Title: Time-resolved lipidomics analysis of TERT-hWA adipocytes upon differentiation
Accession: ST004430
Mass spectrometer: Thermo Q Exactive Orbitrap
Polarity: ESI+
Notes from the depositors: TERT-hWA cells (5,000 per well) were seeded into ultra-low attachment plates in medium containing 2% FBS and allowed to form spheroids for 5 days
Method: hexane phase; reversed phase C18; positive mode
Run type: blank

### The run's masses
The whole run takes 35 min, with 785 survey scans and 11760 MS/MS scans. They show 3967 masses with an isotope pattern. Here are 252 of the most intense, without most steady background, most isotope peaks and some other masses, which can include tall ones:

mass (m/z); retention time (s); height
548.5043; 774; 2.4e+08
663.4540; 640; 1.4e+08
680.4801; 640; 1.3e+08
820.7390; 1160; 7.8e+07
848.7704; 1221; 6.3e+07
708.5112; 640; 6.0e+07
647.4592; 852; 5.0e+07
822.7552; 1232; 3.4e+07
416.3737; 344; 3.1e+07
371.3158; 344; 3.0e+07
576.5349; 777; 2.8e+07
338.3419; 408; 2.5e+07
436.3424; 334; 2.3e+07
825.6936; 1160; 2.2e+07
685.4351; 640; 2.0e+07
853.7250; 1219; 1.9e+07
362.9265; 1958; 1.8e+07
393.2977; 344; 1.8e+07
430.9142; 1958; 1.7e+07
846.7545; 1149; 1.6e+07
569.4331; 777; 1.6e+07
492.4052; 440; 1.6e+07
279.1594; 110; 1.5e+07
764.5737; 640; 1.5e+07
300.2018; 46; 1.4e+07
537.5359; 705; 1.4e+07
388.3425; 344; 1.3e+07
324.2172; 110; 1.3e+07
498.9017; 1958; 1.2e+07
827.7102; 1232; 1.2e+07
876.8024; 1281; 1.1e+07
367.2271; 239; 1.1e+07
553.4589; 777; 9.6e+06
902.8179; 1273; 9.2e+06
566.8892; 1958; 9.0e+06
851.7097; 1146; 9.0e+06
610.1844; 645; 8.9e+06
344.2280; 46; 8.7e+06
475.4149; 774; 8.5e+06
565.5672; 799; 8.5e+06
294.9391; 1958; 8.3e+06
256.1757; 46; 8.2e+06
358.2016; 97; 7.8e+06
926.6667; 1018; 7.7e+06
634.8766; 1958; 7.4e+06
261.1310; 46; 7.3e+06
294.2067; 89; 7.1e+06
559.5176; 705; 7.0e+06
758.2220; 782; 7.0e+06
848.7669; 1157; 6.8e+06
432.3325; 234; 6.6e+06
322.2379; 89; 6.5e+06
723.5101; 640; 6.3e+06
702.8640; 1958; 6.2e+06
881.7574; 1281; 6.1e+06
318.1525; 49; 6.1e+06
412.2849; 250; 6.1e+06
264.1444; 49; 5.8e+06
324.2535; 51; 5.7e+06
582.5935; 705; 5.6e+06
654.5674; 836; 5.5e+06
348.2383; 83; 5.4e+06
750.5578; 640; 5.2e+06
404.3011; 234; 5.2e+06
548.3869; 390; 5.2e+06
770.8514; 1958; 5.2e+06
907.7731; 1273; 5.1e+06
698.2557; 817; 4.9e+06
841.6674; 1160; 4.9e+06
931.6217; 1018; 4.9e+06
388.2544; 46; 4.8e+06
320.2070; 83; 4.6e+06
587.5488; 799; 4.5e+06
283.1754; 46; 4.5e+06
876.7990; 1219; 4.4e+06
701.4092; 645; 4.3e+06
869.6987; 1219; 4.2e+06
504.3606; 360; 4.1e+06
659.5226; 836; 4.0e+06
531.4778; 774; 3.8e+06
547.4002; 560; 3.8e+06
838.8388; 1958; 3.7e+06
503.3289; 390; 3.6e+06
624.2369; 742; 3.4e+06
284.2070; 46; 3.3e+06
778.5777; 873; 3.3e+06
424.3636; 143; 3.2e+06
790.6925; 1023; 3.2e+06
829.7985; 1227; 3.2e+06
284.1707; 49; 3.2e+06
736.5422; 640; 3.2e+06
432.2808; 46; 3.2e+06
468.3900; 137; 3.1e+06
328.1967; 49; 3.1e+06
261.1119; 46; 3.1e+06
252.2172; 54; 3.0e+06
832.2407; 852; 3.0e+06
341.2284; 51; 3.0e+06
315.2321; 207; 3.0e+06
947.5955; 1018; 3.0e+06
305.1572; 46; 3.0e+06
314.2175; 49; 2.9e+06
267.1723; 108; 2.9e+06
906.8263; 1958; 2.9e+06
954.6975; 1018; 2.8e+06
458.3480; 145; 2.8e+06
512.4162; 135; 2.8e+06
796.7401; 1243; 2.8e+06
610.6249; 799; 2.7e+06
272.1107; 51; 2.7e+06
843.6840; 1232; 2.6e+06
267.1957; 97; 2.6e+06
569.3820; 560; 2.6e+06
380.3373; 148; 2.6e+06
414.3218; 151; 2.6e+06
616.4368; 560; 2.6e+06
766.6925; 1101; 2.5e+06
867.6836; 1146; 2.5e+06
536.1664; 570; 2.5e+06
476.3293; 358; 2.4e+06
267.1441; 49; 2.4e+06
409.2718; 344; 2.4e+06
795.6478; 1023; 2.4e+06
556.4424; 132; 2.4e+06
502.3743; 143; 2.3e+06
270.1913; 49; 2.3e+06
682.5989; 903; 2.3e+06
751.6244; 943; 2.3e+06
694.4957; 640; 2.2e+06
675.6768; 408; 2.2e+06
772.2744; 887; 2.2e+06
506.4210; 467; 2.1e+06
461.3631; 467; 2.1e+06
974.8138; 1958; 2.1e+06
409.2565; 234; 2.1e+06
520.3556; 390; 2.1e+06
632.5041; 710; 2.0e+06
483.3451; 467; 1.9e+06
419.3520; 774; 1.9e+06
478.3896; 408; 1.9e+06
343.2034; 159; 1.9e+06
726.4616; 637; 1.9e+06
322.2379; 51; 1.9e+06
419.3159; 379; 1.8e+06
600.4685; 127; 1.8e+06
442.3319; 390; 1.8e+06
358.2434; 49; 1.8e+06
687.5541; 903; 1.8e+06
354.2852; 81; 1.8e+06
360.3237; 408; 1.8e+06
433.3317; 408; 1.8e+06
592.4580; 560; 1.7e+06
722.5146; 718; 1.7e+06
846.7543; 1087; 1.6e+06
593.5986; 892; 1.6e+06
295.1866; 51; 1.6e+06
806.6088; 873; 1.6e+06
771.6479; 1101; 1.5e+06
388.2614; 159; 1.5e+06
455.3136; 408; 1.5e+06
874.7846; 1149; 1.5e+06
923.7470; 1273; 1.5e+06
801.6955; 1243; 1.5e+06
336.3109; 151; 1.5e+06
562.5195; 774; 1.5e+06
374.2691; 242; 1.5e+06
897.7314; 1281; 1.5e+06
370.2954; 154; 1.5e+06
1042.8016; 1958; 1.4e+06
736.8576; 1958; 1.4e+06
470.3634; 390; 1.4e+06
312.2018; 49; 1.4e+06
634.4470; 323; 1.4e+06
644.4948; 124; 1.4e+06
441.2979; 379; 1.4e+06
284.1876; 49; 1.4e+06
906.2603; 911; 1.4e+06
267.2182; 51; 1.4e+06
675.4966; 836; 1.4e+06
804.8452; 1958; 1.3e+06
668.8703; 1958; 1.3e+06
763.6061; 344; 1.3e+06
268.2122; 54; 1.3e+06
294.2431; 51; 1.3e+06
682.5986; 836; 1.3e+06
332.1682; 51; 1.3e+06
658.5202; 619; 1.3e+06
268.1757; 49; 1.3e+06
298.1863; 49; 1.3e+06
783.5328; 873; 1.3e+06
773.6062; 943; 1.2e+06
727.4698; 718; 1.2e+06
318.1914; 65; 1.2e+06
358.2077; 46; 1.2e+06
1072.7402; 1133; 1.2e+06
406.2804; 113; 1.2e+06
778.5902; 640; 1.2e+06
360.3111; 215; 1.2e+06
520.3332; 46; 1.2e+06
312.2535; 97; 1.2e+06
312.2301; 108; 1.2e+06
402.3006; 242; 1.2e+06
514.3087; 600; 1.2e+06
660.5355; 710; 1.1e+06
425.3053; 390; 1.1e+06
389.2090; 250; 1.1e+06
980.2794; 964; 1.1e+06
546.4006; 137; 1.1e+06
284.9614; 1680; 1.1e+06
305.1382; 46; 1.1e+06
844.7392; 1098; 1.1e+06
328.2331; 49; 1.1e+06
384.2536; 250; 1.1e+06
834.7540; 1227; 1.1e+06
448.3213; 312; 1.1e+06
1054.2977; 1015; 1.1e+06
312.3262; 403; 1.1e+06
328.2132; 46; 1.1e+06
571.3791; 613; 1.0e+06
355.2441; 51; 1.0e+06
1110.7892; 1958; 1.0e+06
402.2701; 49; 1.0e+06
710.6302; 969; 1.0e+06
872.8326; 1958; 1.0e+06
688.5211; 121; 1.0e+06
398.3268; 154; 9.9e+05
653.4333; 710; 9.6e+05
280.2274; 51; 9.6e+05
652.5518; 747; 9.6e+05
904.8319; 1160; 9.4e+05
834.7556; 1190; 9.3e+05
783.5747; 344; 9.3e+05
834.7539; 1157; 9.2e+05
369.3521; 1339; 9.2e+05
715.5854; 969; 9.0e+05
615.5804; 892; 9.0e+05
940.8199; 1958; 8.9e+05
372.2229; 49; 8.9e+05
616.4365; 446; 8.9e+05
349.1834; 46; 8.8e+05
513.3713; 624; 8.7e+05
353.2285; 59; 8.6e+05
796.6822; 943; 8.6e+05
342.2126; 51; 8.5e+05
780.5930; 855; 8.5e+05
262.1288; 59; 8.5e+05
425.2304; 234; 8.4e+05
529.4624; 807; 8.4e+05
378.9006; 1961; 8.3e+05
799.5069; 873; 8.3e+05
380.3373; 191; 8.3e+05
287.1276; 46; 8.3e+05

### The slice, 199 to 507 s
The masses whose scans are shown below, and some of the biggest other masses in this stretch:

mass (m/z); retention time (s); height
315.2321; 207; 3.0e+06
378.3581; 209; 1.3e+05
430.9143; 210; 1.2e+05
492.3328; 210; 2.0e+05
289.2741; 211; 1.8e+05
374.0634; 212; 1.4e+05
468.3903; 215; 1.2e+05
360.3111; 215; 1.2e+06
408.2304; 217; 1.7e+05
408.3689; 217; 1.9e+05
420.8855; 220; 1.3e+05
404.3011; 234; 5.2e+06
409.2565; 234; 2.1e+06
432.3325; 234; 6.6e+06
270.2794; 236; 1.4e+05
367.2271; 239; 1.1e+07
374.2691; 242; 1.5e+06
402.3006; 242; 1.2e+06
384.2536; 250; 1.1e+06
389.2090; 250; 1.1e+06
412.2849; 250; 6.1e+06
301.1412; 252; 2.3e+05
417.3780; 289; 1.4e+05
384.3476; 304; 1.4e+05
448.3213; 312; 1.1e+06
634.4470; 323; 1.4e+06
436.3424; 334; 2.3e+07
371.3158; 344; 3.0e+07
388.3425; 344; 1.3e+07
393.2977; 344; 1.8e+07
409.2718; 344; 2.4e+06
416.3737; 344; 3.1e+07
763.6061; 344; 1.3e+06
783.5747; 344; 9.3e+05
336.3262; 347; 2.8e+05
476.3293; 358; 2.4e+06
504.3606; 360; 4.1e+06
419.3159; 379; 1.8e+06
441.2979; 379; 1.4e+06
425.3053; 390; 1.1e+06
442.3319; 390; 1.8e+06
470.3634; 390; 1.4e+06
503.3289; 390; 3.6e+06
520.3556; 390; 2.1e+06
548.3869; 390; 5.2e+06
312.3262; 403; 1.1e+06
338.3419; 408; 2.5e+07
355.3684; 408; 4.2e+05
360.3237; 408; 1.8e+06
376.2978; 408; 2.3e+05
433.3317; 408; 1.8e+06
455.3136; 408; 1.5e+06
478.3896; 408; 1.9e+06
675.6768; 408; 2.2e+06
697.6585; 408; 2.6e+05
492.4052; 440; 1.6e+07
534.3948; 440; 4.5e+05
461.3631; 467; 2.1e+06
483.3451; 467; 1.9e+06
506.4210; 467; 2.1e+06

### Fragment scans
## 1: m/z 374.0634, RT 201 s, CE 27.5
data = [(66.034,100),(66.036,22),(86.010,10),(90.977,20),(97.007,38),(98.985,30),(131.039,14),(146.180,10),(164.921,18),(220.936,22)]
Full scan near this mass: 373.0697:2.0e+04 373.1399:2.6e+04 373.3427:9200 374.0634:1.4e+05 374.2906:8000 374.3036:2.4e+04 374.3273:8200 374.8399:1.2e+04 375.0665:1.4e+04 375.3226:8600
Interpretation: Likely inorganic or metal-containing ion. This scan alone may not settle the call. Confidence 0.78.

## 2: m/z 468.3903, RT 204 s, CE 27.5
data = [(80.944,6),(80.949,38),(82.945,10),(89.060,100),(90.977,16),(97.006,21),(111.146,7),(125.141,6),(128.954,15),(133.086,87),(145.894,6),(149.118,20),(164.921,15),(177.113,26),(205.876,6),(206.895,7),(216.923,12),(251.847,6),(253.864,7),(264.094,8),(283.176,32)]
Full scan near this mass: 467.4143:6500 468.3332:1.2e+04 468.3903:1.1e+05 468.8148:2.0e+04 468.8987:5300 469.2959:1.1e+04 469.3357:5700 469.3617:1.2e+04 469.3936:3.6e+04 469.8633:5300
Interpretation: Ion C24H54NO7+, likely [M+NH4]+ of C24H50O7; structure open. Confidence 0.78. Class: Organooxygen compounds.
Possible structures for C24H50O7 [M+NH4]+ (probability): Hexaethylene glycol monododecyl ether, CCCCCCCCCCCCOCCOCCOCCOCCOCCOCCO: 19%; other: 81%
Peak assignments: 149.118 C7H17O3+; 283.176 C12H27O7+

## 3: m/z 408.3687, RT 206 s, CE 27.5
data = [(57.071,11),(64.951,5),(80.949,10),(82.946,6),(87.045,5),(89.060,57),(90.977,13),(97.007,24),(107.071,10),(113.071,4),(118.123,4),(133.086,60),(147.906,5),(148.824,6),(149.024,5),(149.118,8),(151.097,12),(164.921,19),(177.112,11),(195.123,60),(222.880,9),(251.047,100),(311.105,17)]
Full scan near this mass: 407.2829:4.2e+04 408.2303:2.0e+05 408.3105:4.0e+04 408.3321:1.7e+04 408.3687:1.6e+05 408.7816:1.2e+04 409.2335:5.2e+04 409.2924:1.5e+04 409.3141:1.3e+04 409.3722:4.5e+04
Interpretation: Ion formula probably C22H50NO5+. Confidence 0.64. The spectrum may be mixed.
Possible structures for C22H46O5 [M+NH4]+ (probability): 2-[2-[2-(2-tetradecoxyethoxy)ethoxy]ethoxy]ethanol, CCCCCCCCCCCCCCOCCOCCOCCOCCO: 39%; CCCCCCCCCCCCC(C)OCCOCCOCCOCCO (in silico): 3%; other: 58%
Peak assignments: 57.071 C4H9+; 87.045 C4H7O2+; 107.071 C4H11O3+; 149.118 C7H17O3+; 151.097 C6H15O4+; 195.123 C8H19O5+

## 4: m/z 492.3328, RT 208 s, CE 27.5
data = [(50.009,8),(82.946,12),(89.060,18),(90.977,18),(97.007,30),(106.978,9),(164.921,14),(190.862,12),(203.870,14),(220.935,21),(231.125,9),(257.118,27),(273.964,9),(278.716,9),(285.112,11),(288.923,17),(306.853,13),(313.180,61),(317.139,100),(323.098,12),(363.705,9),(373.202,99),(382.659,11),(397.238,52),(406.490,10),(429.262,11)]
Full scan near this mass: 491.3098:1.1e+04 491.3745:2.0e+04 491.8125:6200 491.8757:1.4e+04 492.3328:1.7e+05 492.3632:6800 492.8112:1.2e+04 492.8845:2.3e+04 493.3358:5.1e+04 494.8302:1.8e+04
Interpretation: Ion formula probably C28H46NO6+. Some main peaks are unassigned, so the spectrum may be mixed.

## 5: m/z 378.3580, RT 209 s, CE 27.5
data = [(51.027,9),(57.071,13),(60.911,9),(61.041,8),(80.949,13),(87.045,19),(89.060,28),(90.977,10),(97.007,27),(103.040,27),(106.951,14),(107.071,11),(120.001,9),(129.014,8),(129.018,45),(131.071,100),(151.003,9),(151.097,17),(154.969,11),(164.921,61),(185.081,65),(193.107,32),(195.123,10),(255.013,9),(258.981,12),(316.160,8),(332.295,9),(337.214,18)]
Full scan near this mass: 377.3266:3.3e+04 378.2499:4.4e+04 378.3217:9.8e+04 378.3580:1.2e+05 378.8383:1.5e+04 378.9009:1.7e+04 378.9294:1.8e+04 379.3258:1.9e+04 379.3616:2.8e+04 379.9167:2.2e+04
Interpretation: [M+NH4]+ of C21H44O4; a weak lead is 2-[2-(2-pentadecoxyethoxy)ethoxy]ethanol, CCCCCCCCCCCCCCCOCCOCCOCCO or something close to it. The spectrum may be mixed.

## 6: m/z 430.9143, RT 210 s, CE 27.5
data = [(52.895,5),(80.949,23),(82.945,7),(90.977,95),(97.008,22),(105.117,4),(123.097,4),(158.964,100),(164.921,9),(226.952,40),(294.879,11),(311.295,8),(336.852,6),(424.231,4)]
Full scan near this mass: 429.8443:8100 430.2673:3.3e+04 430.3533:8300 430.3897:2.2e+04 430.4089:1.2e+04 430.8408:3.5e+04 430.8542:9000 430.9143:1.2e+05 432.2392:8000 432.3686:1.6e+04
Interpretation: Likely salt cluster ion. Confidence 0.84.

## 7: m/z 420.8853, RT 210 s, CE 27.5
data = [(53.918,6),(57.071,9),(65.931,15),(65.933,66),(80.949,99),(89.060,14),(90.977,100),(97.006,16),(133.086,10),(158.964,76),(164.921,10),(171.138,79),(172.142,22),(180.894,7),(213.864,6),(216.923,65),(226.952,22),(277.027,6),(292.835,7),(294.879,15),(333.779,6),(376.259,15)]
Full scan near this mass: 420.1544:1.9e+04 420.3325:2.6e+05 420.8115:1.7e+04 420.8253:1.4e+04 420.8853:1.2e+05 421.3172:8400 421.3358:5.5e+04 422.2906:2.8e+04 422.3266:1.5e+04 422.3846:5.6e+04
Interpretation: Likely inorganic or metal-containing ion. Confidence 0.80.

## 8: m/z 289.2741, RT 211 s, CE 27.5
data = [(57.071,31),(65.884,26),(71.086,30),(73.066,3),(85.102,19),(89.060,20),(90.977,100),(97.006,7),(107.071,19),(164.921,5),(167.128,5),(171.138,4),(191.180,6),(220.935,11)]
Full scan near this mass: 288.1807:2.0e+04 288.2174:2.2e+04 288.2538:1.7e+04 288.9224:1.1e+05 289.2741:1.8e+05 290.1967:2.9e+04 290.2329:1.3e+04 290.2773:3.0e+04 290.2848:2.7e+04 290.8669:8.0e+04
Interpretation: Ion C17H37O3+, likely [M+H]+ of C17H36O3; structure open. Some main peaks are unassigned, so the spectrum may be mixed.

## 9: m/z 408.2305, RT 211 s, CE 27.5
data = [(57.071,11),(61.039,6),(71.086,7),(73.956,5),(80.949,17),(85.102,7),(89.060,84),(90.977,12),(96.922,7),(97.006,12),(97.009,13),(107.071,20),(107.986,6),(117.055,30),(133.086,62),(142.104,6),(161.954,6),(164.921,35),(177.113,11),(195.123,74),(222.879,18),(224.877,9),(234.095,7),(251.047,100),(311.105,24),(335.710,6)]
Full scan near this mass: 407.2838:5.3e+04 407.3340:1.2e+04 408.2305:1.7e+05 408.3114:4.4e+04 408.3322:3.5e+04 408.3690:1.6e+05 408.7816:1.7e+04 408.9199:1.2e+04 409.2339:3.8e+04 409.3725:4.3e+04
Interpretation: Small ions: 133.086 C6H13O3+, 117.055 C5H9O3+, 107.071 C4H11O3+, 89.060 C4H9O2+, 85.102 C6H13+. Possible markers: 133.086 (polyethylene glycol unit), 89.060 (polyethylene glycol unit). The spectrum may be mixed.

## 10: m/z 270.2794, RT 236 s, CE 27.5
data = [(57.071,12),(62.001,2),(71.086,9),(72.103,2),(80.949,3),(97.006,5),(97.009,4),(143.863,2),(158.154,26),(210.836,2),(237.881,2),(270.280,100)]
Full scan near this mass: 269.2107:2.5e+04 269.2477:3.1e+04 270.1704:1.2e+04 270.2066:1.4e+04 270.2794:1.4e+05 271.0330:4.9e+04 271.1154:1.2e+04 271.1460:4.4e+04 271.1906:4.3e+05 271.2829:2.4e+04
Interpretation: The ion is C17H36NO+. This scan alone may not settle the call. Confidence 0.97.
Peak assignments: 57.071 C4H9+; 71.086 C5H11+; 158.154 C9H20NO+; 270.280 C17H36NO+ precursor

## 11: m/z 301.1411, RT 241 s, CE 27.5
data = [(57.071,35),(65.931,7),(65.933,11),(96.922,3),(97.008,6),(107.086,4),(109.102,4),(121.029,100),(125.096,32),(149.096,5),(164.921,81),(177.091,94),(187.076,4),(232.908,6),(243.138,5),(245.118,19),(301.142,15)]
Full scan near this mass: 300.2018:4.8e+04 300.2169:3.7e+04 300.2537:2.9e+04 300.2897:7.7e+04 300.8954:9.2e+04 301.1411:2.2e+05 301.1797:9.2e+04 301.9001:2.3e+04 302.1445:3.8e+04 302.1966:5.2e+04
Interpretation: Ion C16H22NaO4+, likely [M+Na]+ of C16H22O4; structure open. Confidence 0.90. Class: Benzene and substituted derivatives. This ion alone may not settle the call.
Peak assignments: 57.071 C4H9+; 121.029 C7H5O2+; 125.096 C8H13O+; 149.096 C10H13O+; 177.091 C11H13O2+; 243.138 C16H19O2+; 245.118 C15H17O3+; 301.142 C16H22NaO4+ precursor

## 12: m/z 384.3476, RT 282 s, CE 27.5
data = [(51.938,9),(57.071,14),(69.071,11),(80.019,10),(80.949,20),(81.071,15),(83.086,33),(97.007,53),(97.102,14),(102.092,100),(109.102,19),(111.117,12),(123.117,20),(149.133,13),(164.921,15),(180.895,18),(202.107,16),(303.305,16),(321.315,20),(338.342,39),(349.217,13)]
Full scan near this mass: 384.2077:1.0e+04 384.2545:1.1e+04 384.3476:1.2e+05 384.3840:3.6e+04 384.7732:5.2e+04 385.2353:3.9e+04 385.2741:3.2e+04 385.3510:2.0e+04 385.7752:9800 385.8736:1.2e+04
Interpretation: The ion is C23H46NO3+. Confidence 0.99.
Peak assignments: 57.071 C4H9+; 69.071 C5H9+; 81.071 C6H9+; 83.086 C6H11+; 97.102 C7H13+; 102.092 C5H12NO+; 109.102 C8H13+; 111.117 C8H15+; 123.117 C9H15+; 149.133 C11H17+; 303.305 C22H39+; 321.315 C22H41O+ (CH5NO2 lost); 338.342 C22H44NO+ (CH2O2 lost)

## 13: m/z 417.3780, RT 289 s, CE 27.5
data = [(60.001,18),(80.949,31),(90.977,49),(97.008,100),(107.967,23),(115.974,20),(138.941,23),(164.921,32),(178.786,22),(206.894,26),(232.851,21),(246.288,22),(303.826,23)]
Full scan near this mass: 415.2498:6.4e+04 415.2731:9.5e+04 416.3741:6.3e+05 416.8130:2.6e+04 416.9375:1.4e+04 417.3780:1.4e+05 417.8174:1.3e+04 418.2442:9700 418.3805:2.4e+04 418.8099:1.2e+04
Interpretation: Ion formula probably C24H50NO4+. The selected precursor is its M+1 isotope peak.

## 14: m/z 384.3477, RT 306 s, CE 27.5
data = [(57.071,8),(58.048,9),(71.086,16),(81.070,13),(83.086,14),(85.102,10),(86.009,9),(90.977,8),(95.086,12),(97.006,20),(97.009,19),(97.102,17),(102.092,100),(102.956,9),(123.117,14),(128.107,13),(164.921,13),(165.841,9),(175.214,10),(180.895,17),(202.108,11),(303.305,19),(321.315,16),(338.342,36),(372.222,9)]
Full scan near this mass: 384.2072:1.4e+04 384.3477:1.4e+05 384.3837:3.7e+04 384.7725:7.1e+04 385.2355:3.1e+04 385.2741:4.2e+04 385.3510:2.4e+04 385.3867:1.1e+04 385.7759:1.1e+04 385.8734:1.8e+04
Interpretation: The ion is C23H46NO3+. Confidence 0.99.
Peak assignments: 57.071 C4H9+; 71.086 C5H11+; 81.070 C6H9+; 83.086 C6H11+; 85.102 C6H13+; 95.086 C7H11+; 97.102 C7H13+; 102.092 C5H12NO+; 123.117 C9H15+; 128.107 C7H14NO+; 303.305 C22H39+; 321.315 C22H41O+ (CH5NO2 lost); 338.342 C22H44NO+ (CH2O2 lost)

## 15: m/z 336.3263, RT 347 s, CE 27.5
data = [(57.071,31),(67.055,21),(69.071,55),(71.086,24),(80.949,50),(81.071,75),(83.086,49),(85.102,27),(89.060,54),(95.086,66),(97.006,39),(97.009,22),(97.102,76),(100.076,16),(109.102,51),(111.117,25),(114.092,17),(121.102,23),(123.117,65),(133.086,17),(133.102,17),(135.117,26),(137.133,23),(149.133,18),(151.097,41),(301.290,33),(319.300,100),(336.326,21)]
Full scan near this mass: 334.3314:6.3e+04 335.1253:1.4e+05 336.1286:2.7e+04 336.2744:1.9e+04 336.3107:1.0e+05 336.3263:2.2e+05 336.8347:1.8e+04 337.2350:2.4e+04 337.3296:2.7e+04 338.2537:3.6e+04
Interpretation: Tentatively the lipid FA 22:2 amide (C22H41NO, [M+H]+). Confidence 0.61.
Peak assignments: 57.071 C4H9+; 67.055 C5H7+; 69.071 C5H9+; 71.086 C5H11+; 81.071 C6H9+; 83.086 C6H11+; 85.102 C6H13+; 95.086 C7H11+; 97.102 C7H13+; 100.076 C5H10NO+; 109.102 C8H13+; 111.117 C8H15+; 114.092 C6H12NO+; 121.102 C9H13+; 123.117 C9H15+; 133.102 C10H13+; 135.117 C10H15+; 137.133 C10H17+; 149.133 C11H17+; 301.290 C22H37+ (H2O + NH3 lost); 319.300 C22H39O+ (NH3 lost); 336.326 C22H42NO+ precursor

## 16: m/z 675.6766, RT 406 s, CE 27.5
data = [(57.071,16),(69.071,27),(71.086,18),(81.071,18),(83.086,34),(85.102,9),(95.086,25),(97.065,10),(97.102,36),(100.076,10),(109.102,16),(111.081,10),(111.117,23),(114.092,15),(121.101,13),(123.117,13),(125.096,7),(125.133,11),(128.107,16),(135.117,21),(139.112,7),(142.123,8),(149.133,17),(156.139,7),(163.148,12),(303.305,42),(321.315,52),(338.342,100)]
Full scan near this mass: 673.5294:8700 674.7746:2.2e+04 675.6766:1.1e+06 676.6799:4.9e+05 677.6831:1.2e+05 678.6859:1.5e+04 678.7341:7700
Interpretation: The ion is C44H87N2O2+. Confidence 0.99. Class: Fatty Acyls.
Peak assignments: 57.071 C4H9+; 69.071 C5H9+; 71.086 C5H11+; 81.071 C6H9+; 83.086 C6H11+; 85.102 C6H13+; 95.086 C7H11+; 97.065 C6H9O+; 97.102 C7H13+; 100.076 C5H10NO+; 109.102 C8H13+; 111.081 C7H11O+; 111.117 C8H15+; 114.092 C6H12NO+; 121.101 C9H13+; 123.117 C9H15+; 125.096 C8H13O+; 125.133 C9H17+; 128.107 C7H14NO+; 135.117 C10H15+; 139.112 C9H15O+; 142.123 C8H16NO+; 149.133 C11H17+; 156.139 C9H18NO+; 163.148 C12H19+; 303.305 C22H39+; 321.315 C22H41O+; 338.342 C22H44NO+

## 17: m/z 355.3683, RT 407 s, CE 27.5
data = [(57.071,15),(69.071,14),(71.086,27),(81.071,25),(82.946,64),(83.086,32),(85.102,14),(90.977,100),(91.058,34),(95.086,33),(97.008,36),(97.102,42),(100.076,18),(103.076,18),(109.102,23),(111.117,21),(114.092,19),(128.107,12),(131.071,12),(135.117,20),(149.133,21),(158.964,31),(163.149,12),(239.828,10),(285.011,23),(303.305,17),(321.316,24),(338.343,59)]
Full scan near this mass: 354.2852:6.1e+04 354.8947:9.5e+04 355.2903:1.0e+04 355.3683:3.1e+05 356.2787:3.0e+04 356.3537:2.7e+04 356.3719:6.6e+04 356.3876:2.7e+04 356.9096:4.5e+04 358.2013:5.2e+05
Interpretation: Ion formula probably C22H47N2O+. Confidence 0.86.
Peak assignments: 57.071 C4H9+; 69.071 C5H9+; 71.086 C5H11+; 81.071 C6H9+; 83.086 C6H11+; 85.102 C6H13+; 95.086 C7H11+; 97.102 C7H13+; 100.076 C5H10NO+; 109.102 C8H13+; 111.117 C8H15+; 114.092 C6H12NO+; 128.107 C7H14NO+; 135.117 C10H15+; 149.133 C11H17+; 163.149 C12H19+; 338.343 C22H44NO+ (NH3 lost)

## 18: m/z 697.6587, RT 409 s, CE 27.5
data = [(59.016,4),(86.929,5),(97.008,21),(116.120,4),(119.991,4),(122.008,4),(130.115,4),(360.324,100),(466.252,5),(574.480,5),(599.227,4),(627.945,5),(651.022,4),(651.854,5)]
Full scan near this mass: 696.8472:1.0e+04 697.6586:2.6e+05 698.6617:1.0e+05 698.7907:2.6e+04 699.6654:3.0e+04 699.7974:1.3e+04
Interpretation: Appears at about the same time as scan 17, and the two masses fit one molecule, C22H43NO, as [M+NH4]+ there and [2M+Na]+ here. That would make the ion C44H86N2NaO2+.
Peak assignments: 360.324 C22H43NNaO+

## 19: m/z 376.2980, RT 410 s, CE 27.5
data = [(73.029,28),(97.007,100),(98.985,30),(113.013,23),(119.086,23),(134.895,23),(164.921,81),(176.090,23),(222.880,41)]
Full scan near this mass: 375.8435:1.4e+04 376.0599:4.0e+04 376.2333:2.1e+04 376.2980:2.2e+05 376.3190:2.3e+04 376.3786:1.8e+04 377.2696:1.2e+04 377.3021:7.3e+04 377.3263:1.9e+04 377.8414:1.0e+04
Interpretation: Appears at about the same time as scan 17, and together they fit one molecule, C22H43NO, as [M+NH4]+ there and [M+K]+ here. That would make the ion C22H43KNO+.

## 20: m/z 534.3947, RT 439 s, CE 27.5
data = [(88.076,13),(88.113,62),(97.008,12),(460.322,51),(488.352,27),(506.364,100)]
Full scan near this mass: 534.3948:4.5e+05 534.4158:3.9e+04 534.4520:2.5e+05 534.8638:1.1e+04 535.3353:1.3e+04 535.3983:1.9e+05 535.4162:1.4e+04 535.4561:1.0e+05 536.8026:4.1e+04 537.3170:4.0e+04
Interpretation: Precursor ion composition C35H52NO3+; no structure assigned.
Peak assignments: 88.076 C4H10NO+; 88.113 C5H14N+; 460.322 C31H42NO2+ (C4H10O lost); 488.352 C33H46NO2+ (C2H6O lost); 506.364 C33H48NO3+ (C2H4 lost)

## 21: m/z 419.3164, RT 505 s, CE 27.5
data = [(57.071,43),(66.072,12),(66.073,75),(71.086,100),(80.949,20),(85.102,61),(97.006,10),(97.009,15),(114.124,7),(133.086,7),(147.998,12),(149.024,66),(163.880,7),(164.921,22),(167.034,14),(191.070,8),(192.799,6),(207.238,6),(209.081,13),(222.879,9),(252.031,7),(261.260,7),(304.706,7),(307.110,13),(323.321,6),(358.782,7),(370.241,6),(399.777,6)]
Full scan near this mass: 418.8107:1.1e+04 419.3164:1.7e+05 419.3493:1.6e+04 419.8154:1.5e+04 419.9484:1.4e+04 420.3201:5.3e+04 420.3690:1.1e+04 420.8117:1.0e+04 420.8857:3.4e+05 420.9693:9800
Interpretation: Ion formula probably C26H43O4+. This ion alone may not settle the call. Confidence 0.78.
Peak assignments: 57.071 C4H9+; 71.086 C5H11+; 85.102 C6H13+; 149.024 C8H5O3+; 167.034 C8H7O4+; 191.070 C11H11O3+; 209.081 C11H13O4+

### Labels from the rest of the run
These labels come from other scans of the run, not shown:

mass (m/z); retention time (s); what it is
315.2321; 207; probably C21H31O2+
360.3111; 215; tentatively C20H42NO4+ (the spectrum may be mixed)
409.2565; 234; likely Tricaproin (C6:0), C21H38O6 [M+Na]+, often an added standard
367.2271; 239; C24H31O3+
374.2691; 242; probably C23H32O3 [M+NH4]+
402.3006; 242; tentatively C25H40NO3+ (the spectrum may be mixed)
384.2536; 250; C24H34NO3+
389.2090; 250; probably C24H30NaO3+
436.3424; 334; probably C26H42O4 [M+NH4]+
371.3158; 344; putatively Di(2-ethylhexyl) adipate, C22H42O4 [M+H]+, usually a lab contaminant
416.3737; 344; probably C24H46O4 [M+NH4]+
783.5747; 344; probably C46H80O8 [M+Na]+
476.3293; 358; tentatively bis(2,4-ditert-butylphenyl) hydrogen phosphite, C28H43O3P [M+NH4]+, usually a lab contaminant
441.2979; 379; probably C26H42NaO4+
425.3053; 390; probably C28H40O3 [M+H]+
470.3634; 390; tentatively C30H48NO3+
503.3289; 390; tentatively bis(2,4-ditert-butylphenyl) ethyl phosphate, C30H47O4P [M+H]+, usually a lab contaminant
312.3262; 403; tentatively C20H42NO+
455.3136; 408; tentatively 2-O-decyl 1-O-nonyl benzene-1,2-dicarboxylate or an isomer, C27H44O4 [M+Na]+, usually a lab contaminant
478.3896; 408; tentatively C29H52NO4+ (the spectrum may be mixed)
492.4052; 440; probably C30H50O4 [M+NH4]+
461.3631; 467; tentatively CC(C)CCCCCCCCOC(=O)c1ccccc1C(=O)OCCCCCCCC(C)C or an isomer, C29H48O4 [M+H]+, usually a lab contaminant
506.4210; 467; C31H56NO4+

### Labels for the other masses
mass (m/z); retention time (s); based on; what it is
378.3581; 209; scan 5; tentatively 2-[2-(2-pentadecoxyethoxy)ethoxy]ethanol or an isomer, C21H44O4 [M+NH4]+ (the spectrum may be mixed), usually a lab contaminant
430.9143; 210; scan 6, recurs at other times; probably a salt cluster ion (perhaps background, or a peak's tail)
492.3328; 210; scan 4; tentatively C28H46NO6+ (the spectrum may be mixed)
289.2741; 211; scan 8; probably C17H36O3 [M+H]+ (the spectrum may be mixed)
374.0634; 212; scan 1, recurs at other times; probably an inorganic or metal-containing ion (perhaps background, or a peak's tail)
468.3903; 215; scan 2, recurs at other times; probably C24H50O7 [M+NH4]+ (perhaps background, or a peak's tail)
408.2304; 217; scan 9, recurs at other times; unlabelled (perhaps background, or a peak's tail)
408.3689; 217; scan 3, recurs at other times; tentatively C22H50NO5+ (the spectrum may be mixed) (perhaps background, or a peak's tail)
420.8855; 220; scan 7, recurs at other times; probably an inorganic or metal-containing ion (perhaps background, or a peak's tail)
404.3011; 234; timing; probably [M+NH4]+ of the molecule that gives 409.2565 (likely Tricaproin (C6:0)), often an added standard
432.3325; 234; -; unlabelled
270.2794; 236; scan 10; probably C17H36NO+
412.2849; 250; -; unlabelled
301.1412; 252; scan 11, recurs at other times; probably C16H22O4 [M+Na]+ (perhaps background, or a peak's tail)
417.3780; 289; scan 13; perhaps an isotope peak of C24H50NO4+
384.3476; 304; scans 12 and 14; C23H46NO3+
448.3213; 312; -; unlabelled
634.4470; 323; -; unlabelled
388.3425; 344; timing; probably [M+NH4]+ of the molecule that gives 371.3158 (putatively Di(2-ethylhexyl) adipate), usually a lab contaminant
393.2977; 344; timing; probably [M+Na]+ of the molecule that gives 371.3158 (putatively Di(2-ethylhexyl) adipate), usually a lab contaminant
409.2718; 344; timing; probably [M+K]+ of the molecule that gives 371.3158 (putatively Di(2-ethylhexyl) adipate), usually a lab contaminant
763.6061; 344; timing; probably [2M+Na]+ of the molecule that gives 371.3158 (putatively Di(2-ethylhexyl) adipate), usually a lab contaminant
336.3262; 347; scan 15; tentatively FA 22:2 amide, C22H41NO [M+H]+, usually a lab contaminant
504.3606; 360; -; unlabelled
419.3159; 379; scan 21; tentatively C26H43O4+
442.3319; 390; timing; probably [M+NH4]+ of the molecule that gives 425.3053 (C28H40O3)
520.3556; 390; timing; probably [M+NH4]+ of the molecule that gives 503.3289 (tentatively bis(2,4-ditert-butylphenyl) ethyl phosphate), usually a lab contaminant
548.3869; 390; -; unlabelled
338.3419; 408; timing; probably [M+H]+ of the molecule that gives 355.3684 (tentatively C22H43NO)
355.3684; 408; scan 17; tentatively C22H47N2O+, which with 338.3419, 360.3237, 376.2978, 675.6768 and 697.6585 fits [M+NH4]+ of C22H43NO
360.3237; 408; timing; probably [M+Na]+ of the molecule that gives 355.3684 (tentatively C22H43NO)
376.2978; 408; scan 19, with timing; probably [M+K]+ of the molecule that gives 355.3684 (tentatively C22H43NO)
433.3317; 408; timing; probably [M+H]+ of the molecule that gives 455.3136 (C27H44O4), usually a lab contaminant
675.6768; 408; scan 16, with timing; probably [2M+H]+ of the molecule that gives 355.3684 (tentatively C22H43NO)
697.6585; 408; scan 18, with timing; probably [2M+Na]+ of the molecule that gives 355.3684 (tentatively C22H43NO)
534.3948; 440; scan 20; C35H52NO3+
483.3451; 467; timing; probably [M+Na]+ of the molecule that gives 461.3631 (C29H48O4), usually a lab contaminant

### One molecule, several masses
- At 234 s, 2 masses probably come from one molecule, likely Tricaproin (C6:0) (C21H38O6), often an added standard: 409.2565 [M+Na]+ and 404.3011 [M+NH4]+.
- At 344 s, 5 masses probably come from one molecule, putatively Di(2-ethylhexyl) adipate (C22H42O4), usually a lab contaminant: 371.3158 [M+H]+, 393.2977 [M+Na]+, 388.3425 [M+NH4]+, 409.2718 [M+K]+ and 763.6061 [2M+Na]+.
- At 390 s, 2 masses probably come from one molecule, tentatively bis(2,4-ditert-butylphenyl) ethyl phosphate (C30H47O4P), usually a lab contaminant: 503.3289 [M+H]+ and 520.3556 [M+NH4]+.
- At 390 s, 2 masses probably come from one molecule, C28H40O3: 425.3053 [M+H]+ and 442.3319 [M+NH4]+.
- At 408 s, 2 masses probably come from one molecule, tentatively 2-O-decyl 1-O-nonyl benzene-1,2-dicarboxylate or an isomer (C27H44O4), usually a lab contaminant: 455.3136 [M+Na]+ and 433.3317 [M+H]+.
- At 408 s, 6 masses probably come from one molecule, C22H43NO: 355.3684 [M+NH4]+, 338.3419 [M+H]+, 360.3237 [M+Na]+, 376.2978 [M+K]+, 675.6768 [2M+H]+ and 697.6585 [2M+Na]+.
- At 467 s, 2 masses probably come from one molecule, tentatively CC(C)CCCCCCCCOC(=O)c1ccccc1C(=O)OCCCCCCCC(C)C or an isomer (C29H48O4), usually a lab contaminant: 461.3631 [M+H]+ and 483.3451 [M+Na]+.